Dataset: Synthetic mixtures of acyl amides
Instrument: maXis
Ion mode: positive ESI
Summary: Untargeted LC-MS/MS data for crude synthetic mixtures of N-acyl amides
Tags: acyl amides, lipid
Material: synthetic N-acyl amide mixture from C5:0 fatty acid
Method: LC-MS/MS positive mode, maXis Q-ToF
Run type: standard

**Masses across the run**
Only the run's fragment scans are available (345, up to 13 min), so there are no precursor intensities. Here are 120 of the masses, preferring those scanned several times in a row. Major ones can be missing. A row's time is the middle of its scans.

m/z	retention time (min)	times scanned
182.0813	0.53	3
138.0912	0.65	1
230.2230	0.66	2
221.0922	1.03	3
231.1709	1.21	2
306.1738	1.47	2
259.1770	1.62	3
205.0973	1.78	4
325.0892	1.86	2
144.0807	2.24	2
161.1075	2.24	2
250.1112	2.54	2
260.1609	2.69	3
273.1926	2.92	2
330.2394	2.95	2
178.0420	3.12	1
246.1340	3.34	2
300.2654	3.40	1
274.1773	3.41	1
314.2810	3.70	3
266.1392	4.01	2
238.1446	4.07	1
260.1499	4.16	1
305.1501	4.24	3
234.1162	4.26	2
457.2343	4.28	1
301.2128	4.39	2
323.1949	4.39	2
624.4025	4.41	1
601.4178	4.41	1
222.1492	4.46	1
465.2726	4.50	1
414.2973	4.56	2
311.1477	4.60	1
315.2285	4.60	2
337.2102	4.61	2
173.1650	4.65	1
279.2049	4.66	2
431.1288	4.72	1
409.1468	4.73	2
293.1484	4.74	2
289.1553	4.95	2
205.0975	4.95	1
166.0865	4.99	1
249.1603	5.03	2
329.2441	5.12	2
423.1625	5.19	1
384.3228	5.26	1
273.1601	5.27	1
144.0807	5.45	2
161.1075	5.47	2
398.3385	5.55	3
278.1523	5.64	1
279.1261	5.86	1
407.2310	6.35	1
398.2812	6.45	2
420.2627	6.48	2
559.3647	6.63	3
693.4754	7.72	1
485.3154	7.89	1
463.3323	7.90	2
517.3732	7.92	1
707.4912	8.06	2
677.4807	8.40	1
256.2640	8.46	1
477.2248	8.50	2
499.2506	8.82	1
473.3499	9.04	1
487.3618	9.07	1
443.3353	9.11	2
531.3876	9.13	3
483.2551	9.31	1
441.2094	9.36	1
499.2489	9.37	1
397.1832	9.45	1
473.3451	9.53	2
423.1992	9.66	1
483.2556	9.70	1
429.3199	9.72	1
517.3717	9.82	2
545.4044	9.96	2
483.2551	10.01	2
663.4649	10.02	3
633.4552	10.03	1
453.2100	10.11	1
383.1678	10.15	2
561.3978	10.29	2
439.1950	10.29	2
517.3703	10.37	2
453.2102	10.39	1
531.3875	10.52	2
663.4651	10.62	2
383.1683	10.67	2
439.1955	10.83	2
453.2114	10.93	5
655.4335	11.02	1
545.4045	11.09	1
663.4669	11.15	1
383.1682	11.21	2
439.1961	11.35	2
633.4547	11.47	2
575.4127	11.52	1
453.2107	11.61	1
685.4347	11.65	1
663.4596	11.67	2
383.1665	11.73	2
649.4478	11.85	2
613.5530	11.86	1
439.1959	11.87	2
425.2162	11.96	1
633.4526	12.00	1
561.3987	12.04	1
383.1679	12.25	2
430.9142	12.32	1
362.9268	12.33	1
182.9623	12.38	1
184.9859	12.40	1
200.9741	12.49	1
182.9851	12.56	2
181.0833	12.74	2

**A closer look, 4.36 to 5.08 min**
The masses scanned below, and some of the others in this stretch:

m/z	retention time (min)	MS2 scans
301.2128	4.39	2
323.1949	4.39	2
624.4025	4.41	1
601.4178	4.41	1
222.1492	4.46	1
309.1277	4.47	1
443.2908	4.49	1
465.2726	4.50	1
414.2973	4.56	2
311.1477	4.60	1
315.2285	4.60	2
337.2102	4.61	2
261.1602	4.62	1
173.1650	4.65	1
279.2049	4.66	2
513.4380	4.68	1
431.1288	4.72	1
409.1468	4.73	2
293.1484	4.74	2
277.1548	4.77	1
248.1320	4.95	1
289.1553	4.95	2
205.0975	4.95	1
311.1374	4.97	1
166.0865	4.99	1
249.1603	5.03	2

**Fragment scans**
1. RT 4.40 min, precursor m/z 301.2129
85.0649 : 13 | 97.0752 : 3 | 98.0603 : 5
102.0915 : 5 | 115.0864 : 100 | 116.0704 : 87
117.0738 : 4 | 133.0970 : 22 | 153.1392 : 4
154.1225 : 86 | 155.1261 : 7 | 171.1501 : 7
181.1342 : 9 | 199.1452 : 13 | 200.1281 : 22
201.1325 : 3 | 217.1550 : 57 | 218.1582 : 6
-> Likely formula C15H28N2O4 ([M+H]+, ion C15H29N2O4+).
Assigned peaks:
- 217.1550 C10H21N2O3+ (C5H8O lost)
- 200.1281 C10H18NO3+
- 181.1342 C10H17N2O+
- 171.1501 C9H19N2O+
- 154.1225 C9H16NO+
- 133.0970 C5H13N2O2+
- 116.0704 C5H10NO2+
- 115.0864 C5H11N2O+
- 102.0915 C5H12NO+
- 98.0603 C5H8NO+
- 85.0649 C5H9O+
Candidates for C15H28N2O4 [M+H]+, with the chance of each:
- 2,5-bis(pentanoylamino)pentanoic acid, CCCCC(=O)NCCCC(NC(=O)CCCC)C(=O)O (0.31)
- 2,5-bis(3-methylbutanoylamino)pentanoic acid, CC(C)CC(=O)NCCCC(NC(=O)CC(C)C)C(=O)O (0.21)
- other (0.48)

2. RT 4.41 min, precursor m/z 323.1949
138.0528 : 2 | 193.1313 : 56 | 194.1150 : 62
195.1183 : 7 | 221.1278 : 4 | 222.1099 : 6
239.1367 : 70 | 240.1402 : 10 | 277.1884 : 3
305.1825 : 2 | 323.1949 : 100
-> Comes out with scan 1, and the two masses fit one molecule, C15H28N2O4, as [M+H]+ there and [M+Na]+ here. That would make the ion C15H28N2NaO4+.
Assigned peaks:
- 323.1949 precursor
- 277.1884 C14H26N2NaO2+ (CH2O2 lost)
- 239.1367 C10H20N2NaO3+ (C5H8O lost)
- 222.1099 C10H17NNaO3+
- 221.1278 C12H17N2O2+
- 194.1150 C9H17NNaO2+
- 193.1313 C9H18N2NaO+
Candidates for C15H28N2O4 [M+Na]+, with the chance of each:
- 2,5-bis(pentanoylamino)pentanoic acid, CCCCC(=O)NCCCC(NC(=O)CCCC)C(=O)O (0.19)
- 2,5-bis(3-methylbutanoylamino)pentanoic acid, CC(C)CC(=O)NCCCC(NC(=O)CC(C)C)C(=O)O (0.06)
- other (0.75)

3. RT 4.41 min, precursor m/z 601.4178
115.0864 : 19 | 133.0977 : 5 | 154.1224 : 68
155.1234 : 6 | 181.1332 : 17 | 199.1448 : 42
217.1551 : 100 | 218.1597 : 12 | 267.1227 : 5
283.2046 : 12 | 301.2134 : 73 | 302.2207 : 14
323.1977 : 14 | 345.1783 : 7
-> Appears at about the same time as scan 1, and the two masses fit one molecule, C15H28N2O4, as [M+H]+ there and [2M+H]+ here. The ion is then C30H57N4O8+.
Assigned peaks:
- 323.1977 C17H27N2O4+
- 267.1227 C14H19O5+
- 217.1551 C10H21N2O3+
- 199.1448 C10H19N2O2+
- 181.1332 C10H17N2O+
- 154.1224 C9H16NO+
- 133.0977 C5H13N2O2+
- 115.0864 C5H11N2O+

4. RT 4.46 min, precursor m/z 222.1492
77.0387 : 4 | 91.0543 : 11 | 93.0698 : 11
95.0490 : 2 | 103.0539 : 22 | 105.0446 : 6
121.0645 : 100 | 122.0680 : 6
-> The ion is C13H20NO2+.
Assigned peaks:
- 121.0645 C8H9O+
- 103.0539 C8H7+
- 93.0698 C7H9+
- 91.0543 C7H7+
- 77.0387 C6H5+

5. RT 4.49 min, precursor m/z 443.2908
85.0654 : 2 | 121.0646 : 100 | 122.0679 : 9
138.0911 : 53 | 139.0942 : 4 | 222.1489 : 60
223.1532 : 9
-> The ion is C26H39N2O4+.
Assigned peaks:
- 222.1489 C13H20NO2+
- 138.0911 C8H12NO+
- 121.0646 C8H9O+

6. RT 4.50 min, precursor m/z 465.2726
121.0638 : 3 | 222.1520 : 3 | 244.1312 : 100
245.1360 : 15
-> Tentative composition C26H38N2NaO4+.
Assigned peaks:
- 244.1312 C13H19NNaO2+

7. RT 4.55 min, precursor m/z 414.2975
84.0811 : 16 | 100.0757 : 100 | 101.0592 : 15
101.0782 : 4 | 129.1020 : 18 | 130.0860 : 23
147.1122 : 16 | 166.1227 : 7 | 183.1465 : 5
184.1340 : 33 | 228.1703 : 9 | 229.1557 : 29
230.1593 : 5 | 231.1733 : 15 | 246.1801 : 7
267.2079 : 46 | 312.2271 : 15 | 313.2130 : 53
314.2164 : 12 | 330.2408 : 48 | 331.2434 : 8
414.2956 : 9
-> Ranked ion formulas (unconfirmed): C19H45NO6P+, score 0.51; C21H40N3O5+, score 0.19. Assuming C19H45NO6P+: assigned ions: 313.2130 C14H34O5P+, 267.2079 C13H32O3P+, 184.1340 C10H18NO2+, 166.1227 C10H16NO+, 130.0860 C6H12NO2+, 101.0592 C5H9O2+, 100.0757 C5H10NO+, 84.0811 C5H10N+.

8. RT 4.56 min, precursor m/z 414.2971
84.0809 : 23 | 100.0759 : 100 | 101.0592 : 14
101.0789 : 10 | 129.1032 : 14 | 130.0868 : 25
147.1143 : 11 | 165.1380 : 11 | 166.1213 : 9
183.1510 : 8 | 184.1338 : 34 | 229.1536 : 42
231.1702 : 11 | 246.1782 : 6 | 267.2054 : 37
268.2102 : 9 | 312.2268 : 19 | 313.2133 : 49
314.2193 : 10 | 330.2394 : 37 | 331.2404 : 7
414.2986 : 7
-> Small ions: 130.0868 C6H12NO2+, 100.0759 C5H10NO+, 84.0809 C5H10N+. Commonly read as 84.0809 (lysine or pipecolate immonium), though other structures fit.

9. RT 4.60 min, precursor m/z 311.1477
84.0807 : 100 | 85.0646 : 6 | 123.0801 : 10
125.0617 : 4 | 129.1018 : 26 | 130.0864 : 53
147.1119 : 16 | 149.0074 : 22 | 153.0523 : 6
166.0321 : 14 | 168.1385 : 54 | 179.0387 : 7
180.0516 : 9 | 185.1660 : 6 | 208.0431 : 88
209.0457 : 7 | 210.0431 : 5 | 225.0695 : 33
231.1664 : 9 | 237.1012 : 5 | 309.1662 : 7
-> Small ions: 168.1385 C10H18NO+, 130.0864 C6H12NO2+, 123.0801 C8H11O+, 85.0646 C5H9O+, 84.0807 C5H10N+. Commonly read as 84.0807 (lysine or pipecolate immonium), though other structures fit.

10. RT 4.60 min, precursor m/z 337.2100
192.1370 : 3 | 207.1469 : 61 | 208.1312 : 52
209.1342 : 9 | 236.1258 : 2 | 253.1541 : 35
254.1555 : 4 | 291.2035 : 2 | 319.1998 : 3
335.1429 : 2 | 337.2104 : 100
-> Likely formula C16H30N2O4 ([M+Na]+, ion C16H30N2NaO4+). Class: Carboxylic acids and derivatives.
Assigned peaks:
- 337.2104 precursor
- 319.1998 C16H28N2NaO3+ (H2O lost)
- 253.1541 C13H21N2O3+
- 208.1312 C10H19NNaO2+
- 207.1469 C10H20N2NaO+

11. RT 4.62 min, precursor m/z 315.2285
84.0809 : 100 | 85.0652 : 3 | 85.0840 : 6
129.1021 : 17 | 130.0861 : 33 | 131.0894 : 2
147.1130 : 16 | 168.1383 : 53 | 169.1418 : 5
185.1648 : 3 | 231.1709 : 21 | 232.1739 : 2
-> Comes out with scan 10, and together they fit one molecule, C16H30N2O4, as [M+Na]+ there and [M+H]+ here. So this ion is probably C16H31N2O4+.
Assigned peaks:
- 231.1709 C11H23N2O3+ (C5H8O lost)
- 168.1383 C10H18NO+
- 147.1130 C6H15N2O2+
- 130.0861 C6H12NO2+
- 129.1021 C6H13N2O+
- 84.0809 C5H10N+
Candidates for C16H30N2O4 [M+H]+, with the chance of each:
- 2,6-bis(pentanoylamino)hexanoic acid, CCCCC(=O)NCCCCC(NC(=O)CCCC)C(=O)O (0.11)
- CC(C)CC(=O)NCCCCC(NC(=O)CC(C)C)C(=O)O (in silico) (0.05)
- other (0.84)

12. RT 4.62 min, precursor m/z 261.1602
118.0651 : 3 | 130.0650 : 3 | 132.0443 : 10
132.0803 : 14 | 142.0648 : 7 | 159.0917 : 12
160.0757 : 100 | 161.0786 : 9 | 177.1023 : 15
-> Likely formula C15H20N2O2 ([M+H]+, ion C15H21N2O2+). Class: Indoles and derivatives.
Assigned peaks:
- 177.1023 C10H13N2O+ (C5H8O lost)
- 160.0757 C10H10NO+
- 159.0917 C10H11N2+
- 142.0648 C10H8N+
- 132.0803 C9H10N+
- 132.0443 C8H6NO+
Candidates for C15H20N2O2 [M+H]+, with the chance of each:
- CC(C)CC(=O)NCCc1c[nH]c2ccc(O)cc12 (in silico) (0.09)
- CCC(C)C(=O)NCCc1c[nH]c2ccc(O)cc12 (in silico) (0.06)
- C5:0 Serotonin, CCCCC(=O)NCCc1c[nH]c2ccc(O)cc12 (in silico) (0.03)
- other (0.82)

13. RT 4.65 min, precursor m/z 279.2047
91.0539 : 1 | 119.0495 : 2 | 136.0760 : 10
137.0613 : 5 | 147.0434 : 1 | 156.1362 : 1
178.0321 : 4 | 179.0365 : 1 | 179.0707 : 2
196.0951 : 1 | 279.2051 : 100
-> Small ions: 91.0539 C7H7+.

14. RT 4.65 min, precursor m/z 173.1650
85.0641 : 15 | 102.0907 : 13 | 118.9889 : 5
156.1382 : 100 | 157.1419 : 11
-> Likely formula C9H20N2O ([M+H]+, ion C9H21N2O+).
Assigned peaks:
- 156.1382 C9H18NO+ (NH3 lost)
- 102.0907 C5H12NO+ (C4H9N lost)
- 85.0641 C5H9O+ (C4H12N2 lost)

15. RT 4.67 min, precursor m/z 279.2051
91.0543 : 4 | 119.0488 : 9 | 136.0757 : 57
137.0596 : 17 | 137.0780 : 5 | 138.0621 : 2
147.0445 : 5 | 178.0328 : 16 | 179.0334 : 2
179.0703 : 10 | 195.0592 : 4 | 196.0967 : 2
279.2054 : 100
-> Small ions: 136.0757 C8H10NO+, 91.0543 C7H7+. Commonly read as 136.0757 (tyrosine immonium), though other structures fit.

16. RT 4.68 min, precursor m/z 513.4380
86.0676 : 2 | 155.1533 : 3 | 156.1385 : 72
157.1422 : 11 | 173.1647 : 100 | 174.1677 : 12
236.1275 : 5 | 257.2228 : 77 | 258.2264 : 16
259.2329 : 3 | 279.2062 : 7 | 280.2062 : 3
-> Possibly a dimer of the ion at 257.2228. Ranked ion formulas (unconfirmed): C28H57N4O4+, score 0.54. If right, neutral C28H56N4O4, [M+H]+. Assuming C28H57N4O4+: assigned product ions: 279.2062 C16H27N2O2+, 257.2228 C14H29N2O2+, 236.1275 C13H18NO3+, 173.1647 C9H21N2O+, 156.1385 C9H18NO+.

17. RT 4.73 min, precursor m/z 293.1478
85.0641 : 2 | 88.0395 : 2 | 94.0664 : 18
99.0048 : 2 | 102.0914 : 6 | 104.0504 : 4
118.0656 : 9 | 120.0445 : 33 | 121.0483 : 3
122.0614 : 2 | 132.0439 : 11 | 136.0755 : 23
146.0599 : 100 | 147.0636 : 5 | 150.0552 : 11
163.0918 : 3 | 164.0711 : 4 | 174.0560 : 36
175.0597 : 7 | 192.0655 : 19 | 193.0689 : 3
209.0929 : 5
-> Small ions: 136.0755 C8H10NO+, 102.0914 C5H12NO+. Commonly read as 136.0755 (tyrosine immonium), though other structures fit.

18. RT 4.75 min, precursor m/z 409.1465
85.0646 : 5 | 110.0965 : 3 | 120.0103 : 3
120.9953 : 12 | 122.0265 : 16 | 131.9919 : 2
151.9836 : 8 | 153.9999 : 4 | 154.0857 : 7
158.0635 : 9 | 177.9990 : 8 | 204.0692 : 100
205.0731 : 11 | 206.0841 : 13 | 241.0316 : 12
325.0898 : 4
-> Ranked ion formulas (unconfirmed): C16H29N2O6S2+, score 0.09.

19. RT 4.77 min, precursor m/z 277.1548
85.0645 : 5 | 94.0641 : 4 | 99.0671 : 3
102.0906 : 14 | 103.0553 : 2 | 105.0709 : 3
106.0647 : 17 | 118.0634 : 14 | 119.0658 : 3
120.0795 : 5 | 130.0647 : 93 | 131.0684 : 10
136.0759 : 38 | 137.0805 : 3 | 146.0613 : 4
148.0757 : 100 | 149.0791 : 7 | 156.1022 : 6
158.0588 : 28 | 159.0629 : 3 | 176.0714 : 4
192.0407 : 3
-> Likely formula C15H20N2O3 ([M+H]+, ion C15H21N2O3+).
Assigned peaks:
- 156.1022 C8H14NO2+
- 148.0757 C9H10NO+
- 136.0759 C8H10NO+
- 130.0647 C9H8N+
- 106.0647 C7H8N+
- 102.0906 C5H12NO+
- 85.0645 C5H9O+

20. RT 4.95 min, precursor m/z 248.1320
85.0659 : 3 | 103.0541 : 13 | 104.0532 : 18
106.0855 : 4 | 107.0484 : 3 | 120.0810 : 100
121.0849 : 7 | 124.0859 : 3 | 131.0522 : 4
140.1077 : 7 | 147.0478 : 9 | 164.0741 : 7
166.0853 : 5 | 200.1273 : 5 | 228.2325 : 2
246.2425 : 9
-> Tentatively Met-C6:0, CCCCCC(=O)NC(CCSC)C(=O)O (C11H21NO3S, [M+H]+). This scan alone may not settle the call.
Assigned peaks:
- 200.1273 C10H18NO3+ (CH4S lost)
- 166.0853 C9H12NO2+
- 164.0741 C6H14NO2S+ (C5H8O lost)
- 147.0478 C6H11O2S+
- 140.1077 C8H14NO+
- 120.0810 C8H10N+
- 104.0532 C4H10NS+
- 103.0541 C8H7+
Candidates for C11H21NO3S [M+H]+, with the chance of each:
- Met-C6:0, CCCCCC(=O)NC(CCSC)C(=O)O (0.52)
- other (0.48)

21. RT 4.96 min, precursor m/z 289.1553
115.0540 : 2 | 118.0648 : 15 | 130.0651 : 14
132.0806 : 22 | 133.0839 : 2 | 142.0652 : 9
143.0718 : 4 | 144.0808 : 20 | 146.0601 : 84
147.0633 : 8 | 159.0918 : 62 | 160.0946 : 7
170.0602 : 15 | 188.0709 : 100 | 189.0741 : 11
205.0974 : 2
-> Likely formula C16H20N2O3 ([M+H]+, ion C16H21N2O3+). Class: Carboxylic acids and derivatives.
Assigned peaks:
- 188.0709 C11H10NO2+
- 170.0602 C11H8NO+
- 159.0918 C10H11N2+
- 146.0601 C9H8NO+
- 144.0808 C10H10N+
- 142.0652 C10H8N+
- 132.0806 C9H10N+
- 130.0651 C9H8N+
- 118.0648 C8H8N+
Candidates for C16H20N2O3 [M+H]+, with the chance of each:
- Trp-C5:0, CCCCC(=O)NC(Cc1c[nH]c2ccccc12)C(=O)O (0.27)
- other (0.73)

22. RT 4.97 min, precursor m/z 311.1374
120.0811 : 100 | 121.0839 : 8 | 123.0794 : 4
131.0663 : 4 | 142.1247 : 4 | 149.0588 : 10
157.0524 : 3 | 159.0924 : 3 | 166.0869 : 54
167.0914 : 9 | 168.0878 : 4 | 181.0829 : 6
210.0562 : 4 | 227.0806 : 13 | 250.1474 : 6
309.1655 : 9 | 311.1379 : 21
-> Comes out with scan 21, and the two masses fit one molecule, C16H20N2O3, as [M+H]+ there and [M+Na]+ here. That would make the ion C16H20N2NaO3+.
Assigned peaks:
- 311.1379 precursor
- 227.0806 C13H11N2O2+
- 181.0829 C8H14NaO3+
- 166.0869 C9H12NO2+
- 149.0588 C9H9O2+
- 120.0811 C8H10N+

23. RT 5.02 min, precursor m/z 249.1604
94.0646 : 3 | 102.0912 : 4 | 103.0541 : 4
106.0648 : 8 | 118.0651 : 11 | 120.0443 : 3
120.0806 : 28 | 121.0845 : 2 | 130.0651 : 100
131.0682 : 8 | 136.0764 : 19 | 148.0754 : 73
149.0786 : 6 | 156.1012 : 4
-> Likely formula C14H20N2O2 ([M+H]+, ion C14H21N2O2+).
Assigned peaks:
- 156.1012 C8H14NO2+ (C6H7N lost)
- 148.0754 C9H10NO+
- 136.0764 C8H10NO+
- 130.0651 C9H8N+
- 120.0806 C8H10N+
- 118.0651 C8H8N+
- 106.0648 C7H8N+
- 103.0541 C8H7+

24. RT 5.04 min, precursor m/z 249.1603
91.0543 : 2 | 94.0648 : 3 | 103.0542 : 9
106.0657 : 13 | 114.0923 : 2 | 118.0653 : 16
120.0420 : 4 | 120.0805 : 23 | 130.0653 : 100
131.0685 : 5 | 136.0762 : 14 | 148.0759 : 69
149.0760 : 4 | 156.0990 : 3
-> Likely formula C14H20N2O2 ([M+H]+, ion C14H21N2O2+).
Assigned peaks:
- 148.0759 C9H10NO+
- 136.0762 C8H10NO+
- 130.0653 C9H8N+
- 120.0805 C8H10N+
- 118.0653 C8H8N+
- 106.0657 C7H8N+
- 103.0542 C8H7+

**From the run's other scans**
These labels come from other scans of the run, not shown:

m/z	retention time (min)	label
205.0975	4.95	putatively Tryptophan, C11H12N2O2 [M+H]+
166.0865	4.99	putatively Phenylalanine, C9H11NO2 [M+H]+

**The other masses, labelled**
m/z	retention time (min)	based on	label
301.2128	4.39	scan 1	probably C15H28N2O4 [M+H]+
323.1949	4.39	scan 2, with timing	probably [M+Na]+ of the molecule that gives 301.2128 (C15H28N2O4)
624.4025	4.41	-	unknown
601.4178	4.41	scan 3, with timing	probably [2M+H]+ of the molecule that gives 301.2128 (C15H28N2O4)
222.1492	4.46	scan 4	C13H20NO2+
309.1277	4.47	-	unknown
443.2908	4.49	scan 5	C26H39N2O4+
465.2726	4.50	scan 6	tentatively C26H38N2NaO4+
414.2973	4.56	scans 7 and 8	unknown
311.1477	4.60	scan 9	unknown
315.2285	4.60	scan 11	probably C16H30N2O4 [M+H]+
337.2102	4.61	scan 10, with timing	probably [M+Na]+ of the molecule that gives 315.2285 (C16H30N2O4)
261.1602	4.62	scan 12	probably C15H20N2O2 [M+H]+
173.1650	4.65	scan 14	probably C9H20N2O [M+H]+
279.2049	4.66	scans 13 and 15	unknown
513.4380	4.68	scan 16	unknown
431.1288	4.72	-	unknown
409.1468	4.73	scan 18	unknown
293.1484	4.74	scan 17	unknown
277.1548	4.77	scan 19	probably C15H20N2O3 [M+H]+
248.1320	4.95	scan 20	tentatively Met-C6:0, C11H21NO3S [M+H]+
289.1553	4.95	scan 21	probably C16H20N2O3 [M+H]+
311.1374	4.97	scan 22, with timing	probably [M+Na]+ of the molecule that gives 289.1553 (C16H20N2O3)
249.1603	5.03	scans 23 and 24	probably C14H20N2O2 [M+H]+

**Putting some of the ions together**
- At 4.39 min, 3 masses probably come from one molecule, C15H28N2O4: 301.2128 [M+H]+, 323.1949 [M+Na]+ and 601.4178 [2M+H]+.
- At 4.60 min, 2 masses probably come from one molecule, C16H30N2O4: 315.2285 [M+H]+ and 337.2102 [M+Na]+.
- At 4.95 min, 2 masses probably come from one molecule, C16H20N2O3: 289.1553 [M+H]+ and 311.1374 [M+Na]+.